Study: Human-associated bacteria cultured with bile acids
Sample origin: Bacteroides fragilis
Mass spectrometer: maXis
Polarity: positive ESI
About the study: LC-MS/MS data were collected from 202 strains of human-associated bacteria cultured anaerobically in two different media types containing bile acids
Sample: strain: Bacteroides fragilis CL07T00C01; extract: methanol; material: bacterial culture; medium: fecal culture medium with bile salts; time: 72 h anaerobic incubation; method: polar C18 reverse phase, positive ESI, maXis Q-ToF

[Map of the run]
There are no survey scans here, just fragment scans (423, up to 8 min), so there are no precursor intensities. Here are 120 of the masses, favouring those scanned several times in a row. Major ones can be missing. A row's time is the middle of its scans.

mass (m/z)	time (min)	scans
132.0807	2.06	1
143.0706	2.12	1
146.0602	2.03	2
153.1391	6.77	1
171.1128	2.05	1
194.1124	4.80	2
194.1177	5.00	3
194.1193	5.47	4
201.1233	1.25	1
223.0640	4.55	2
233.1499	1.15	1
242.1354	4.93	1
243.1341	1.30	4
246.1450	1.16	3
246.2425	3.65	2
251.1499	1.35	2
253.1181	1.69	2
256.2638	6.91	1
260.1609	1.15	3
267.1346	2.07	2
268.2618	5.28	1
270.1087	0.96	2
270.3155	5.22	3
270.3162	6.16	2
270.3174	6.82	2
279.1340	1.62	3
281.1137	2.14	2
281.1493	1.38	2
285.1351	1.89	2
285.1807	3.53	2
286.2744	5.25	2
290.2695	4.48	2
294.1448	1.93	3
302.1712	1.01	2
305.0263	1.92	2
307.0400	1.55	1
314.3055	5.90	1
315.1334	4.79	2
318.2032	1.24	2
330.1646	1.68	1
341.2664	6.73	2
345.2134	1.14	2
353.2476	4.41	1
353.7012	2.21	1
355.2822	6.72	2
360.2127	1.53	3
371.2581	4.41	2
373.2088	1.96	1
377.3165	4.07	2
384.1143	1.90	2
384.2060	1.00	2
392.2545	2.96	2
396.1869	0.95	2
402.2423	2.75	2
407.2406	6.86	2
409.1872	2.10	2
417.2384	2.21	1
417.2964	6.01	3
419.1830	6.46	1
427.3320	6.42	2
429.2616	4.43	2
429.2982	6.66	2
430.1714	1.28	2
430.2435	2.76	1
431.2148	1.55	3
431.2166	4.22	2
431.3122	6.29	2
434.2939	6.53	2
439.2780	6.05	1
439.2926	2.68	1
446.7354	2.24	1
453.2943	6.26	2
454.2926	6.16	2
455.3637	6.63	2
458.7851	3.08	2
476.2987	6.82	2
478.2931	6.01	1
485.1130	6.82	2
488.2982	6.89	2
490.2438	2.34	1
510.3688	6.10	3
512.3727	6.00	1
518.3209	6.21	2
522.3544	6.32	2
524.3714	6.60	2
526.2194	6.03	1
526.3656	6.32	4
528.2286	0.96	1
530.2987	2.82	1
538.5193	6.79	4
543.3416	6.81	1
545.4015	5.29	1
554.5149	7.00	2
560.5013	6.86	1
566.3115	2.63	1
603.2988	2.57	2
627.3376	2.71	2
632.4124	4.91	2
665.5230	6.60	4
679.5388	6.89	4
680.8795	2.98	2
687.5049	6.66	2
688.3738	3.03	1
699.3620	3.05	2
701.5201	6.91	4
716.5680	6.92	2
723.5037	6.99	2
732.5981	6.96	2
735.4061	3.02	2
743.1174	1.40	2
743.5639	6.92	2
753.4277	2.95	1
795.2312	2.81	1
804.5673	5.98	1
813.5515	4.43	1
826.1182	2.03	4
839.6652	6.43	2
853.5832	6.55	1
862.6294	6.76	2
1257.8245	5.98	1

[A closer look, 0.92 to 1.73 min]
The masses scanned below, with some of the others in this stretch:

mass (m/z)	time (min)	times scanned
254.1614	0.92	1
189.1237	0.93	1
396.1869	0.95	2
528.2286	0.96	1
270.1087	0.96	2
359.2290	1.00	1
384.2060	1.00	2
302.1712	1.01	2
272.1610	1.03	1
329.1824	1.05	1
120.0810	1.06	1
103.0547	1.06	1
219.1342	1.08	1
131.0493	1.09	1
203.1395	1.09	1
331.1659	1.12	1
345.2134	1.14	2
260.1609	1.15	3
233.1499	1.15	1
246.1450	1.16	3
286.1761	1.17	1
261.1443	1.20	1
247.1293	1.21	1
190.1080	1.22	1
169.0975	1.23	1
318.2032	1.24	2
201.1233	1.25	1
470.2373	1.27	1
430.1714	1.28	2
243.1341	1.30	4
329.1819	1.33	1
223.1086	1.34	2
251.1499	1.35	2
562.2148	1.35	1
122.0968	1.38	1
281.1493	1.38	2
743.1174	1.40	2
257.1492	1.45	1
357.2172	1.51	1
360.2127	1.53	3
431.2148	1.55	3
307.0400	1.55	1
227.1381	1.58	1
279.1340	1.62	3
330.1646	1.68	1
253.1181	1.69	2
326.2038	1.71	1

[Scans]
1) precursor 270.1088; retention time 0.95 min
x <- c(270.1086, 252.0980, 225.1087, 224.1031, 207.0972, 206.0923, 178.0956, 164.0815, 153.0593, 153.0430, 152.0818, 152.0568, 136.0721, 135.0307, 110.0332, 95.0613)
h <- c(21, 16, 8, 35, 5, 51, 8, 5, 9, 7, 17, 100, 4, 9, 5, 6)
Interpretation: Tentative composition C11H16N3O5+. This ion alone may not settle the call.
Assigned peaks: 95.0613 = C5H7N2+; 136.0721 = C3H10N3O3+; 152.0818 = C7H10N3O+; 164.0815 = C8H10N3O+; 206.0923 = C10H12N3O2+ (loss of CH2O2 + H2O); 224.1031 = C10H14N3O3+ (loss of CH2O2); 252.0980 = C11H14N3O4+ (loss of H2O); 270.1086 = C11H16N3O5+ precursor

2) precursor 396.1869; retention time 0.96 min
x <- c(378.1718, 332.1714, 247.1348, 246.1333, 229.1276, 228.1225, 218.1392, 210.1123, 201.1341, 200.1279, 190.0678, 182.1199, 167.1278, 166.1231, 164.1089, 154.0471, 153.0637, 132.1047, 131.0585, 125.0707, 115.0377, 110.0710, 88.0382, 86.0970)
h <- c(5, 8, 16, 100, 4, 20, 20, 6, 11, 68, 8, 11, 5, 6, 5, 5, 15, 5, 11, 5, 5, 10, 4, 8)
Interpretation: Likely formula C16H29NO10 ([M+H]+, ion C16H30NO10+).
Assigned peaks: 86.0970 = C5H12N+; 166.1231 = C10H16NO+; 200.1279 = C10H18NO3+; 210.1123 = C11H16NO3+; 218.1392 = C10H20NO4+; 228.1225 = C11H18NO4+; 246.1333 = C11H20NO5+; 332.1714 = C15H26NO7+ (loss of CH2O2 + H2O)

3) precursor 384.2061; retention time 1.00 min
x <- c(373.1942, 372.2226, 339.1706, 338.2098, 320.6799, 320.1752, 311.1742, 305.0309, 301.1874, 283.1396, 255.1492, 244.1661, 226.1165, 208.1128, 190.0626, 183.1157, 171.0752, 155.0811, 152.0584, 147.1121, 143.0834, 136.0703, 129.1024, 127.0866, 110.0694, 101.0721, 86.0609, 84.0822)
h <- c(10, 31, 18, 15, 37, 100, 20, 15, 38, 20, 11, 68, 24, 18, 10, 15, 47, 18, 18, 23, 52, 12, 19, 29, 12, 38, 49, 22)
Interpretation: Low-mass fragments fit 147.1121 C6H15N2O2+, 101.0721 C4H9N2O+, 86.0609 C4H8NO+.

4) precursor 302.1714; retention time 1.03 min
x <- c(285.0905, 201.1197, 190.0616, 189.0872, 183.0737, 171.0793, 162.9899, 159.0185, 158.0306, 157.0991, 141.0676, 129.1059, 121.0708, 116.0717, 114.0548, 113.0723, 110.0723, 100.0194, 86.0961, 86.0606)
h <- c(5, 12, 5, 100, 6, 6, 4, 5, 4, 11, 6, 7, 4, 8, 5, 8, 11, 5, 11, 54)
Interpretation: Likely formula C13H23N3O5 ([M+H]+, ion C13H24N3O5+). Class: Carboxylic acids and derivatives.
Assigned peaks: 86.0606 = C4H8NO+; 86.0961 = C5H12N+; 110.0723 = C5H8N3+; 114.0548 = C5H8NO2+; 116.0717 = C5H10NO2+; 189.0872 = C7H13N2O4+
Candidates for C13H23N3O5 [M+H]+, with the chance of each: CCC(C)C(N)C(=O)N1CC(O)CC1C(=O)NCC(=O)O (in silico): 0.06; CC(C)CC(N)C(=O)NCC(=O)N1CC(O)CC1C(=O)O (in silico): 0.04; none of these: 0.90

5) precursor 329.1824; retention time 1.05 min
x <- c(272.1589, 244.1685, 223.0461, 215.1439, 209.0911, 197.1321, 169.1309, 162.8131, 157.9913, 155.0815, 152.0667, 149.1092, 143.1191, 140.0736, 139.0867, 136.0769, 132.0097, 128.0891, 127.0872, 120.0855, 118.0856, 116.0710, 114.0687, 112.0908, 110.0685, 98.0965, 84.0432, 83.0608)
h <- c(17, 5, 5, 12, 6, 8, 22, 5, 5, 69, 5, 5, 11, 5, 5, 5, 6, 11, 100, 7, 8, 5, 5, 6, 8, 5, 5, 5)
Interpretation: Likely formula C14H24N4O5 ([M+H]+, ion C14H25N4O5+).
Assigned peaks: 83.0608 = C4H7N2+; 98.0965 = C6H12N+; 116.0710 = C5H10NO2+; 127.0872 = C6H11N2O+; 136.0769 = C8H10NO+; 139.0867 = C7H11N2O+; 143.1191 = C7H15N2O+; 152.0667 = C3H10N3O4+; 155.0815 = C7H11N2O2+
Candidates for C14H24N4O5 [M+H]+, with the chance of each: Asn-Val-Pro, CC(C)C(NC(=O)C(N)CC(N)=O)C(=O)N1CCCC1C(=O)O: 0.06; CC(C)C(NC(=O)CNC(=O)C1CCCN1C(=O)CN)C(=O)O (in silico): 0.04; CCCC(NC(=O)CNC(=O)C1CCCN1C(=O)CN)C(=O)O (in silico): 0.03; none of these: 0.87

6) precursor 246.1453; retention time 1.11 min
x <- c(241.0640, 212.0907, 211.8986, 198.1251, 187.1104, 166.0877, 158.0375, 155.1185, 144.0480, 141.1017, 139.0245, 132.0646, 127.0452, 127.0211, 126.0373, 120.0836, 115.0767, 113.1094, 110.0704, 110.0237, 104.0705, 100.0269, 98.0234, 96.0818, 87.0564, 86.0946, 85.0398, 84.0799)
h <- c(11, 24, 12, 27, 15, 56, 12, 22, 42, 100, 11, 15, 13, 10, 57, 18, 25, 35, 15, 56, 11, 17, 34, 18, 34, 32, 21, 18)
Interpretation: [M+H]+ of C10H19N3O4; a weak lead is Asn-Leu, CC(C)CC(NC(=O)C(N)CC(N)=O)C(=O)O or something close to it. Class: Carboxylic acids and derivatives. This scan alone may not settle the call.
Assigned peaks: 85.0398 = C3H5N2O+; 87.0564 = C3H7N2O+; 96.0818 = C6H10N+; 98.0234 = C4H4NO2+; 104.0705 = C4H10NO2+; 110.0237 = C5H4NO2+; 141.1017 = C7H13N2O+; 155.1185 = C8H15N2O+ (loss of C2H5NO3); 166.0877 = C9H12NO2+; 198.1251 = C9H16N3O2+ (loss of CH4O2)

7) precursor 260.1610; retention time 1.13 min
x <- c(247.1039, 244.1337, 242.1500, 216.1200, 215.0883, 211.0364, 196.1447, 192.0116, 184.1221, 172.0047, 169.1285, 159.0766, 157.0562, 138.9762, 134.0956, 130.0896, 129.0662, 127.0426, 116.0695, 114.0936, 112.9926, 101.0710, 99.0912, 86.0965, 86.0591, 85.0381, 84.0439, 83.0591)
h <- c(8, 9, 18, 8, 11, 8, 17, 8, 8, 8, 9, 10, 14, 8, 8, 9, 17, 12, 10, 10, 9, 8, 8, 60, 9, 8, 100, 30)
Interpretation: Tentative composition C11H22N3O4+.
Assigned peaks: 84.0439 = C4H6NO+; 86.0965 = C5H12N+; 99.0912 = C5H11N2+; 101.0710 = C4H9N2O+; 127.0426 = C9H5N+•; 129.0662 = C5H9N2O2+; 159.0766 = C6H11N2O3+; 196.1447 = C10H18N3O+ (loss of CH2O2 + H2O); 242.1500 = C11H20N3O3+ (loss of H2O)

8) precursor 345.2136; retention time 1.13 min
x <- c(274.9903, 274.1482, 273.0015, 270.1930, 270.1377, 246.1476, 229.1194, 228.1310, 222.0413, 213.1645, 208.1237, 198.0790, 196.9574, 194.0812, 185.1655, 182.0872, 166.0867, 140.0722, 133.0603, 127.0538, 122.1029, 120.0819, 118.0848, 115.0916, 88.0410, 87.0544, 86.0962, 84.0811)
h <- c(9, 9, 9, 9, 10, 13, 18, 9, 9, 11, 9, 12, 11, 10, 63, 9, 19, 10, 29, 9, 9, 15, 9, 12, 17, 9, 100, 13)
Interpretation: Tentative composition C15H29N4O5+.
Assigned peaks: 84.0811 = C5H10N+; 86.0962 = C5H12N+; 120.0819 = C8H10N+; 127.0538 = C10H7+; 133.0603 = C4H9N2O3+; 166.0867 = C9H12NO2+; 185.1655 = C10H21N2O+; 198.0790 = C12H10N2O+•; 229.1194 = C10H17N2O4+
Candidates for C15H28N4O5 [M+H]+, with the chance of each: Val-Ile-Asn, CCC(C)C(NC(=O)C(N)C(C)C)C(=O)NC(CC(N)=O)C(=O)O: 0.09; Leu-Asn-Val, CC(C)CC(N)C(=O)NC(CC(N)=O)C(=O)NC(C(=O)O)C(C)C: 0.05; Leu-Val-Asn, CC(C)CC(N)C(=O)NC(C(=O)NC(CC(N)=O)C(=O)O)C(C)C: 0.04; Ile-Val-Asn, CCC(C)C(N)C(=O)NC(C(=O)NC(CC(N)=O)C(=O)O)C(C)C: 0.04; none of these: 0.78

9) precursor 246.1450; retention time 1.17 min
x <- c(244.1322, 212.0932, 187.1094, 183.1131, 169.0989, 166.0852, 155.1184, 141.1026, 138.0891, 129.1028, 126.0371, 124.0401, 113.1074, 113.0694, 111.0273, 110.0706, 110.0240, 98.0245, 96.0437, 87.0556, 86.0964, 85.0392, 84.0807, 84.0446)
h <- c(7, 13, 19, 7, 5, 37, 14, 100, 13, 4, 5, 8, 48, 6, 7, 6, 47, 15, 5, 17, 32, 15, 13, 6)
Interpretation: [M+H]+ of C10H19N3O4; a weak lead is Asn-Leu, CC(C)CC(NC(=O)C(N)CC(N)=O)C(=O)O or something close to it. Class: Carboxylic acids and derivatives.
Assigned peaks: 84.0446 = C4H6NO+; 84.0807 = C5H10N+; 85.0392 = C3H5N2O+; 86.0964 = C5H12N+; 87.0556 = C3H7N2O+; 96.0437 = C5H6NO+; 98.0245 = C4H4NO2+; 110.0240 = C5H4NO2+; 110.0706 = C5H8N3+; 113.1074 = C6H13N2+; 124.0401 = C6H6NO2+; 129.1028 = C6H13N2O+; 141.1026 = C7H13N2O+; 155.1184 = C8H15N2O+ (loss of C2H5NO3); 183.1131 = C9H15N2O2+ (loss of CH5NO2)

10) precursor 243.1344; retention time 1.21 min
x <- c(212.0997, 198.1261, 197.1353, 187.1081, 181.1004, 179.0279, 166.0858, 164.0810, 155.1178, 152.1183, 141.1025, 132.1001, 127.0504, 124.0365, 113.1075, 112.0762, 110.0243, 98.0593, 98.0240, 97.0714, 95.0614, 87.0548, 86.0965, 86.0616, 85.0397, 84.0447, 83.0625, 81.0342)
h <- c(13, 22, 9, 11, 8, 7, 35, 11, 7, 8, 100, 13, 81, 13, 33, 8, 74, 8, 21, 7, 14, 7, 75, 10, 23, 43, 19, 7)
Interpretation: Tentative composition C11H19N2O4+.
Assigned peaks: 81.0342 = C5H5O+; 84.0447 = C4H6NO+; 85.0397 = C3H5N2O+; 86.0965 = C5H12N+; 87.0548 = C3H7N2O+; 95.0614 = C5H7N2+; 98.0240 = C4H4NO2+; 98.0593 = C5H8NO+; 110.0243 = C5H4NO2+; 112.0762 = C6H10NO+; 113.1075 = C6H13N2+; 127.0504 = C5H7N2O2+; 141.1025 = C7H13N2O+; 155.1178 = C8H15N2O+ (loss of C3H4O3); 166.0858 = C9H12NO2+ (loss of C2H7NO2); 187.1081 = C8H15N2O3+ (loss of C3H4O)

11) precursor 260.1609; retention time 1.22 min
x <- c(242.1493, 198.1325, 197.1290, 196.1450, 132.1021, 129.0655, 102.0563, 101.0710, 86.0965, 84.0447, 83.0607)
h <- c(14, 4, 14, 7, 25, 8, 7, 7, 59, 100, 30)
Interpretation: [M+H]+ of C11H21N3O4; a weak lead is Gln-Leu, CC(C)CC(NC(=O)C(N)CCC(N)=O)C(=O)O or something close to it. Class: Carboxylic acids and derivatives.
Assigned peaks: 83.0607 = C4H7N2+; 84.0447 = C4H6NO+; 86.0965 = C5H12N+; 101.0710 = C4H9N2O+; 129.0655 = C5H9N2O2+; 132.1021 = C6H14NO2+; 196.1450 = C10H18N3O+ (loss of CH2O2 + H2O); 197.1290 = C10H17N2O2+ (loss of CH5NO2); 242.1493 = C11H20N3O3+ (loss of H2O)

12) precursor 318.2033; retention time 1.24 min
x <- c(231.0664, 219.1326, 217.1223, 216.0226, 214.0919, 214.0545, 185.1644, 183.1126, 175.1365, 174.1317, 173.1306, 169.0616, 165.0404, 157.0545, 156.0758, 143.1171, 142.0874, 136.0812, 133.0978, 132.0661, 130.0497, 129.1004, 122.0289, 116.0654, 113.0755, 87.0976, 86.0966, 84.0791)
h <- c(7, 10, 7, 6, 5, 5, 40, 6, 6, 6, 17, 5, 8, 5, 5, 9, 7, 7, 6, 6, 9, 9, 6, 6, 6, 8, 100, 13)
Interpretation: Likely formula C14H27N3O5 ([M+H]+, ion C14H28N3O5+).
Assigned peaks: 86.0966 = C5H12N+; 130.0497 = C5H8NO3+; 132.0661 = C5H10NO3+; 133.0978 = C5H13N2O2+; 142.0874 = C7H12NO2+; 169.0616 = C7H9N2O3+; 183.1126 = C9H15N2O2+; 185.1644 = C10H21N2O+
Candidates for C14H27N3O5 [M+H]+, with the chance of each: Val-Leu-Ser, CC(C)CC(NC(=O)C(N)C(C)C)C(=O)NC(CO)C(=O)O: 0.14; Leu-Ser-Val, CC(C)CC(N)C(=O)NC(CO)C(=O)NC(C(=O)O)C(C)C: 0.12; Leu-Val-Ser, CC(C)CC(N)C(=O)NC(C(=O)NC(CO)C(=O)O)C(C)C: 0.11; Ser-Leu-Val, CC(C)CC(NC(=O)C(N)CO)C(=O)NC(C(=O)O)C(C)C: 0.09; Val-Ile-Ser, CCC(C)C(NC(=O)C(N)C(C)C)C(=O)NC(CO)C(=O)O: 0.08; none of these: 0.46

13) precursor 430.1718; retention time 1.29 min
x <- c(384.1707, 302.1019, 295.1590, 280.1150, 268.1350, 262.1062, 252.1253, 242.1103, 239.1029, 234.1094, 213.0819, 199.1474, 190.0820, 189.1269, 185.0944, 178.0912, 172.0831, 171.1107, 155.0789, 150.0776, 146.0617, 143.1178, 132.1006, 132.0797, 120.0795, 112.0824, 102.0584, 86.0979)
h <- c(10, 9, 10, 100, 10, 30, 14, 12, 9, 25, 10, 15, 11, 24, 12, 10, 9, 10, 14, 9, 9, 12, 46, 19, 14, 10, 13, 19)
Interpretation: Ion formula C19H28NO10+; adduct and structure open. This scan alone may not settle the call.

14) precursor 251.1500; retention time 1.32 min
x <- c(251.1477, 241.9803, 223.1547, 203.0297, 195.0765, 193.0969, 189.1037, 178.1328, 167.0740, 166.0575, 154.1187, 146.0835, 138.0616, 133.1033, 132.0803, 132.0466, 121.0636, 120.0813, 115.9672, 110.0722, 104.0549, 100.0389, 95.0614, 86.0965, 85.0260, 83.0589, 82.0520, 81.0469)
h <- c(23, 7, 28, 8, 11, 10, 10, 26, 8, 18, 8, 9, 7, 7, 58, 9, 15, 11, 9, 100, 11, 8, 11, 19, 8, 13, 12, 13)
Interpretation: Likely formula C12H18N4O2 ([M+H]+, ion C12H19N4O2+). Class: Carboxylic acids and derivatives.
Assigned peaks: 86.0965 = C5H12N+; 95.0614 = C5H7N2+; 100.0389 = C4H6NO2+; 110.0722 = C5H8N3+; 120.0813 = C8H10N+; 121.0636 = C6H7N3+•; 132.0803 = C9H10N+; 189.1037 = C11H13N2O+ (loss of CH6N2O); 193.0969 = C10H13N2O2+ (loss of C2H6N2); 223.1547 = C11H19N4O+ (loss of CO)
Candidates for C12H18N4O2 [M+H]+, with the chance of each: Cyclo(histidyl-leucyl), CC(C)CC1NC(=O)C(Cc2cnc[nH]2)NC1=O: 0.22; CCC(C)C1NC(=O)C(Cc2cnc[nH]2)NC1=O (in silico): 0.04; none of these: 0.74

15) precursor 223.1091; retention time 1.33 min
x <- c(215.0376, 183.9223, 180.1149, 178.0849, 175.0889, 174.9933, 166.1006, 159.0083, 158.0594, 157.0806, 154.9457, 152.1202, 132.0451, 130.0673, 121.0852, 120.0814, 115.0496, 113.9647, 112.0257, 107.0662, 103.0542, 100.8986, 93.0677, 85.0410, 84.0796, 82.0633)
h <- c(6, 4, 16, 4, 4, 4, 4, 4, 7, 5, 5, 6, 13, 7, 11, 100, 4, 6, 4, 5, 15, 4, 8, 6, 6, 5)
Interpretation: Tentative composition C11H15N2O3+. Class: Carboxylic acids and derivatives.
Assigned peaks: 103.0542 = C8H7+; 115.0496 = C4H7N2O2+; 120.0814 = C8H10N+; 132.0451 = C8H6NO+ (loss of C3H9NO2); 158.0594 = C10H8NO+

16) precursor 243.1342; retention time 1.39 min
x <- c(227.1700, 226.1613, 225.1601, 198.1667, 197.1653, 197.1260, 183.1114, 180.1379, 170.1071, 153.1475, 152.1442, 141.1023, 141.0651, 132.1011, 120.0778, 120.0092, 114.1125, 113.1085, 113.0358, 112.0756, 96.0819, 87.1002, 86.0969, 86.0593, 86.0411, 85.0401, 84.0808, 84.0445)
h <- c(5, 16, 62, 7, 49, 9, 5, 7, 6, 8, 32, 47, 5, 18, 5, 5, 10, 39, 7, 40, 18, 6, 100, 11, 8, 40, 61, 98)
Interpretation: Likely formula C11H18N2O4 ([M+H]+, ion C11H19N2O4+).
Assigned peaks: 84.0445 = C4H6NO+; 84.0808 = C5H10N+; 85.0401 = C3H5N2O+; 86.0593 = C4H8NO+; 86.0969 = C5H12N+; 96.0819 = C6H10N+; 112.0756 = C6H10NO+; 113.0358 = C4H5N2O2+; 113.1085 = C6H13N2+; 141.1023 = C7H13N2O+; 152.1442 = C10H18N+ (loss of CHNO4)

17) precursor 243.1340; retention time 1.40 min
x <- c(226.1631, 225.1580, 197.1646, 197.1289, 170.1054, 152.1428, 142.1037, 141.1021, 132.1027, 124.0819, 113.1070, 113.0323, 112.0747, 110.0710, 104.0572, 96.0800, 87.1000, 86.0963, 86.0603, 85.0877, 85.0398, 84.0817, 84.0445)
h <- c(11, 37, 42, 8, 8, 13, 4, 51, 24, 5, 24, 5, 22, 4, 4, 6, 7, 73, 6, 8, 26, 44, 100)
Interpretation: Likely formula C11H18N2O4 ([M+H]+, ion C11H19N2O4+).
Assigned peaks: 84.0445 = C4H6NO+; 84.0817 = C5H10N+; 85.0398 = C3H5N2O+; 86.0603 = C4H8NO+; 86.0963 = C5H12N+; 96.0800 = C6H10N+; 113.1070 = C6H13N2+; 132.1027 = C6H14NO2+; 141.1021 = C7H13N2O+; 152.1428 = C10H18N+ (loss of CHNO4); 197.1289 = C10H17N2O2+ (loss of CH2O2)

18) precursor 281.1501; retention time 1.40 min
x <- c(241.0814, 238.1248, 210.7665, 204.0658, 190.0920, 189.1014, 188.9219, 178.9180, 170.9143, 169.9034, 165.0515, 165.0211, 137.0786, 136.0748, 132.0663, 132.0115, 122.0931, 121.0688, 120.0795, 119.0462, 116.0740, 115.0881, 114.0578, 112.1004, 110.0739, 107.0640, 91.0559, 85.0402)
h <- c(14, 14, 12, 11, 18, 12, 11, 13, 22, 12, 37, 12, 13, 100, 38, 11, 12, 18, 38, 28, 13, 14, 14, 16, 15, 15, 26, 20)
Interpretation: Ion formula C14H21N2O4+; adduct and structure open. This scan alone may not settle the call. Some main peaks are unassigned, so the spectrum may be mixed.

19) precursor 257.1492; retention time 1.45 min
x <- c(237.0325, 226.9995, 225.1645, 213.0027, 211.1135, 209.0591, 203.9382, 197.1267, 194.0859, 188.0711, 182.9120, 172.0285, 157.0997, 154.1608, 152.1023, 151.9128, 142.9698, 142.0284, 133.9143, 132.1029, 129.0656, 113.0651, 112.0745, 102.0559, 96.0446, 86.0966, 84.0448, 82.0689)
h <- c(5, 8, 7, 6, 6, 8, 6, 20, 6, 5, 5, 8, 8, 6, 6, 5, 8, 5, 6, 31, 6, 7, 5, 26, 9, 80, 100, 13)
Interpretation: Likely formula C12H20N2O4 ([M+H]+, ion C12H21N2O4+). Class: Carboxylic acids and derivatives.
Assigned peaks: 84.0448 = C4H6NO+; 86.0966 = C5H12N+; 96.0446 = C5H6NO+; 102.0559 = C4H8NO2+; 129.0656 = C5H9N2O2+; 132.1029 = C6H14NO2+

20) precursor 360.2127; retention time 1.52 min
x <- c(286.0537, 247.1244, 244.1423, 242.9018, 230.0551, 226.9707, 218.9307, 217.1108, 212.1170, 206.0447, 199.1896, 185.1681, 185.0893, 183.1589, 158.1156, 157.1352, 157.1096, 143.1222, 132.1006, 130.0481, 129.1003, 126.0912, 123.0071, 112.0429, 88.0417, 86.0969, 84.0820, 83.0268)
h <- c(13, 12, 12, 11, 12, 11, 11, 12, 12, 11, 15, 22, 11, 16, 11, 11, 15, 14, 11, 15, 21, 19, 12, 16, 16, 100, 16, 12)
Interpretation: Ion formula C16H30N3O6+; adduct and structure open. This scan alone may not settle the call.

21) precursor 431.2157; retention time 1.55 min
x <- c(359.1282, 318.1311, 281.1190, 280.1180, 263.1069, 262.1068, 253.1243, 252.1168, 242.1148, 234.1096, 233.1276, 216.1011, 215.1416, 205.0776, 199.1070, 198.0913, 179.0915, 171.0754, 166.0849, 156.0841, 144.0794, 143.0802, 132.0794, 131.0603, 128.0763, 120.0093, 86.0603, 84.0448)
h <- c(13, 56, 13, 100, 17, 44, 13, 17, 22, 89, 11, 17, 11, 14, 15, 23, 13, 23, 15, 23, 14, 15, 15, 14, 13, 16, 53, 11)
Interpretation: Low-mass fragments fit 131.0603 C8H7N2+, 86.0603 C4H8NO+, 84.0448 C4H6NO+.

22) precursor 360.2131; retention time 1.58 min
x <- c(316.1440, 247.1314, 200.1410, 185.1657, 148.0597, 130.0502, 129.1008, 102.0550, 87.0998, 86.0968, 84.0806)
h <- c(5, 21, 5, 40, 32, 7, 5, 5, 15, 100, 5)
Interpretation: Likely formula C16H29N3O6 ([M+H]+, ion C16H30N3O6+).
Assigned peaks: 84.0806 = C5H10N+; 86.0968 = C5H12N+; 102.0550 = C4H8NO2+; 130.0502 = C5H8NO3+; 185.1657 = C10H21N2O+; 247.1314 = C13H17N3O2+•
Candidates for C16H29N3O6 [M+H]+, with the chance of each: Leu-Val-Glu, CC(C)CC(N)C(=O)NC(C(=O)NC(CCC(=O)O)C(=O)O)C(C)C: 0.18; Ile-Val-Glu, CCC(C)C(N)C(=O)NC(C(=O)NC(CCC(=O)O)C(=O)O)C(C)C: 0.09; Val-Leu-Glu, CC(C)CC(NC(=O)C(N)C(C)C)C(=O)NC(CCC(=O)O)C(=O)O: 0.04; none of these: 0.69

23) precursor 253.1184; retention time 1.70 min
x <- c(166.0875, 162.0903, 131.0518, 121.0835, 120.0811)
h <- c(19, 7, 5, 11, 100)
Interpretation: [M+H]+ of C12H16N2O4; a weak lead is Ser-phe, NC(CO)C(=O)NC(Cc1ccccc1)C(=O)O or something close to it. Class: Carboxylic acids and derivatives.
Assigned peaks: 120.0811 = C8H10N+; 166.0875 = C9H12NO2+ (loss of C3H5NO2)

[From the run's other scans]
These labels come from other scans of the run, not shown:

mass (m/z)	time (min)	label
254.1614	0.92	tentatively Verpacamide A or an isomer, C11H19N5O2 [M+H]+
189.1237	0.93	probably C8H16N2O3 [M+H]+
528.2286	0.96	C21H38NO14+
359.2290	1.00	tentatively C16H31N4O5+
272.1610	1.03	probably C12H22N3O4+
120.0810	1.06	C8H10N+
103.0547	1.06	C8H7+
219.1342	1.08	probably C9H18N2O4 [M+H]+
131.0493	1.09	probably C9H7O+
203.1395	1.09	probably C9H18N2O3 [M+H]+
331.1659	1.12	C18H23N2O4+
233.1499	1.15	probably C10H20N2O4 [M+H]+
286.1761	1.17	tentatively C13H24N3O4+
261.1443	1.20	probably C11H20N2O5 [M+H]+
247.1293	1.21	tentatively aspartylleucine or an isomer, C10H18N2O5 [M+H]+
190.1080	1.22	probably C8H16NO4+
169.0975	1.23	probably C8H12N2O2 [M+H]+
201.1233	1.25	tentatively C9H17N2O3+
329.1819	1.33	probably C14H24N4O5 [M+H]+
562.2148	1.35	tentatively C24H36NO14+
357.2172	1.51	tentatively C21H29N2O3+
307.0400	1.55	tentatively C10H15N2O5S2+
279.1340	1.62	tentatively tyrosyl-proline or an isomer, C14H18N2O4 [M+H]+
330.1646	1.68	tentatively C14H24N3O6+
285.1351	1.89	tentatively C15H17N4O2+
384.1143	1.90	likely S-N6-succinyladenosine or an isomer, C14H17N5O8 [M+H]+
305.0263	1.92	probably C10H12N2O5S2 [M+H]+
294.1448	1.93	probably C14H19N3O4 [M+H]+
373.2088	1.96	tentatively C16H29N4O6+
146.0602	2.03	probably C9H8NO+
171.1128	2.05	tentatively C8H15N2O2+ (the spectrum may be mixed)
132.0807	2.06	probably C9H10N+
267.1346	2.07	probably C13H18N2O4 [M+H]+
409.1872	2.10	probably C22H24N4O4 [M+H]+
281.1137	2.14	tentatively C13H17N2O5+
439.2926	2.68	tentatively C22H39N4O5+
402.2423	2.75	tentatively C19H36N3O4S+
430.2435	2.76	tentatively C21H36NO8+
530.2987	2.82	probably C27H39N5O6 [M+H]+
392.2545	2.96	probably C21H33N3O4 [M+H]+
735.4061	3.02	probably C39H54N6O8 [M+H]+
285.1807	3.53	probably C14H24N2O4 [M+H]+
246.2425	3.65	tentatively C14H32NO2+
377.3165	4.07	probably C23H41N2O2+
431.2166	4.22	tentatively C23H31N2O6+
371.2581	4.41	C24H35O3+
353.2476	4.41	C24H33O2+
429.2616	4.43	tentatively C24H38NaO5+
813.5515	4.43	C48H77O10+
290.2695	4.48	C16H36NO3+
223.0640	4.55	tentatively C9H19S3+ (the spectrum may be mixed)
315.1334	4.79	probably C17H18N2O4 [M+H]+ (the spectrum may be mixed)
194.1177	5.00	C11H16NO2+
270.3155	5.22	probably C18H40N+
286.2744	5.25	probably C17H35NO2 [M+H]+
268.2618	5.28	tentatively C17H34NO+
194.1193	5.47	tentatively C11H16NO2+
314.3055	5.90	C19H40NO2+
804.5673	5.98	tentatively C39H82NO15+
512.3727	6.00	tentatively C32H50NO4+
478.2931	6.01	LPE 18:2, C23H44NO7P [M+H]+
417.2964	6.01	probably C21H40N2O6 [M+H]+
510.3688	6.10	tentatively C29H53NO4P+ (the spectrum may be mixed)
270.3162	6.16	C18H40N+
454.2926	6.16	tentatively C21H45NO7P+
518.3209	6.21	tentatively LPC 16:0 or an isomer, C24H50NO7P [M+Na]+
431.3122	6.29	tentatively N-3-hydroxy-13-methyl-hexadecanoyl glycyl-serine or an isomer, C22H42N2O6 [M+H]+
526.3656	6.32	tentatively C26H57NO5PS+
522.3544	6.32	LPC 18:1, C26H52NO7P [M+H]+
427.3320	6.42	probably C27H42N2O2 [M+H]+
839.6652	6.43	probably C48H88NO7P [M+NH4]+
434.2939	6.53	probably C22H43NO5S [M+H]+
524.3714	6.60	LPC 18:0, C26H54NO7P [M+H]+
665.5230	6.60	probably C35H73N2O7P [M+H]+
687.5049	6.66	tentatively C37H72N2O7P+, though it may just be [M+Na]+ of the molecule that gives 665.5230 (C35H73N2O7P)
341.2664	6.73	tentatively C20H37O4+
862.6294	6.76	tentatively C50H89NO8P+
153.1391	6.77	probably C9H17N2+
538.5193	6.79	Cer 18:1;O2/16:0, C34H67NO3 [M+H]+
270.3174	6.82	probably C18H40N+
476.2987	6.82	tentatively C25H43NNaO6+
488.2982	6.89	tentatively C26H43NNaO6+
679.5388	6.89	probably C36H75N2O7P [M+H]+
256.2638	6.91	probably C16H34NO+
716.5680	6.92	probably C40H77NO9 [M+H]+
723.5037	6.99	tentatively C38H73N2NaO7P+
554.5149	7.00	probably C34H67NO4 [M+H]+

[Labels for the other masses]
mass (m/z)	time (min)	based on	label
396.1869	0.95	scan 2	probably C16H29NO10 [M+H]+
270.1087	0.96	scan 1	tentatively C11H16N3O5+
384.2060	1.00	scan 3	unassigned
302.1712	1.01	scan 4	probably C13H23N3O5 [M+H]+
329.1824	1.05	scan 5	probably C14H24N4O5 [M+H]+
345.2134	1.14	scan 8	tentatively C15H29N4O5+
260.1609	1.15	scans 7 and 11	tentatively Gln-Leu or an isomer, C11H21N3O4 [M+H]+
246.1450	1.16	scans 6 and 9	tentatively Asn-Leu or an isomer, C10H19N3O4 [M+H]+
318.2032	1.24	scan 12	probably C14H27N3O5 [M+H]+
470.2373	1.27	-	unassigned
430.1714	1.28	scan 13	probably C19H28NO10+
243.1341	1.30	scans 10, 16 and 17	probably C11H18N2O4 [M+H]+
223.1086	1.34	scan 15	tentatively C11H15N2O3+
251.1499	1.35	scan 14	probably C12H18N4O2 [M+H]+
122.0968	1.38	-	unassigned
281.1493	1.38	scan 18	probably C14H21N2O4+ (the spectrum may be mixed)
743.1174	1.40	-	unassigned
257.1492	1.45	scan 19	probably C12H20N2O4 [M+H]+
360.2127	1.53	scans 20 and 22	probably C16H29N3O6 [M+H]+
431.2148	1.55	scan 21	unassigned
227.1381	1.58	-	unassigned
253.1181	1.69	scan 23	tentatively Ser-phe or an isomer, C12H16N2O4 [M+H]+
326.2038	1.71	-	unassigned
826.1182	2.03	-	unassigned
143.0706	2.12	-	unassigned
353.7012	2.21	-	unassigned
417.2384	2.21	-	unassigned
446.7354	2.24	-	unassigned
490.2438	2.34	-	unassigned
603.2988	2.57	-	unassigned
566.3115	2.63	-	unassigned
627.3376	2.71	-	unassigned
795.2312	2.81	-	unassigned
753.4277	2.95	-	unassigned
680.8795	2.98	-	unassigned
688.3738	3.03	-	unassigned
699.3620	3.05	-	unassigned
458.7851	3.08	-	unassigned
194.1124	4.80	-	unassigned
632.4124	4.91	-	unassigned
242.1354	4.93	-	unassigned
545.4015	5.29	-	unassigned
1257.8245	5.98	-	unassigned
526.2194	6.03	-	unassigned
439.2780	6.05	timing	probably [M+Na]+ of the molecule that gives 417.2964 (C21H40N2O6)
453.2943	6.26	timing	probably [M+Na]+ of the molecule that gives 431.3122 (C22H42N2O6)
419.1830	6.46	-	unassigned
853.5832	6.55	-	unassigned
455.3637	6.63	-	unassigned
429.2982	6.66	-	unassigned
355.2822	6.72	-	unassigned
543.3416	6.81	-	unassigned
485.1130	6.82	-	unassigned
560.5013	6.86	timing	probably [M+Na]+ of the molecule that gives 538.5193 (Cer 18:1;O2/16:0)
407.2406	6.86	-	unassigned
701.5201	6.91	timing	probably [M+Na]+ of the molecule that gives 679.5388 (C36H75N2O7P)
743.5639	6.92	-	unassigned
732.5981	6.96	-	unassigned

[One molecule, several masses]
- At 6.01 min, 2 masses probably come from one molecule, C21H40N2O6: 417.2964 [M+H]+ and 439.2780 [M+Na]+.
- At 6.29 min, 2 masses probably come from one molecule, tentatively N-3-hydroxy-13-methyl-hexadecanoyl glycyl-serine or an isomer (C22H42N2O6): 431.3122 [M+H]+ and 453.2943 [M+Na]+.
- At 6.79 min, 2 masses probably come from one molecule, Cer 18:1;O2/16:0 (C34H67NO3): 538.5193 [M+H]+ and 560.5013 [M+Na]+.
- At 6.89 min, 2 masses probably come from one molecule, C36H75N2O7P: 679.5388 [M+H]+ and 701.5201 [M+Na]+.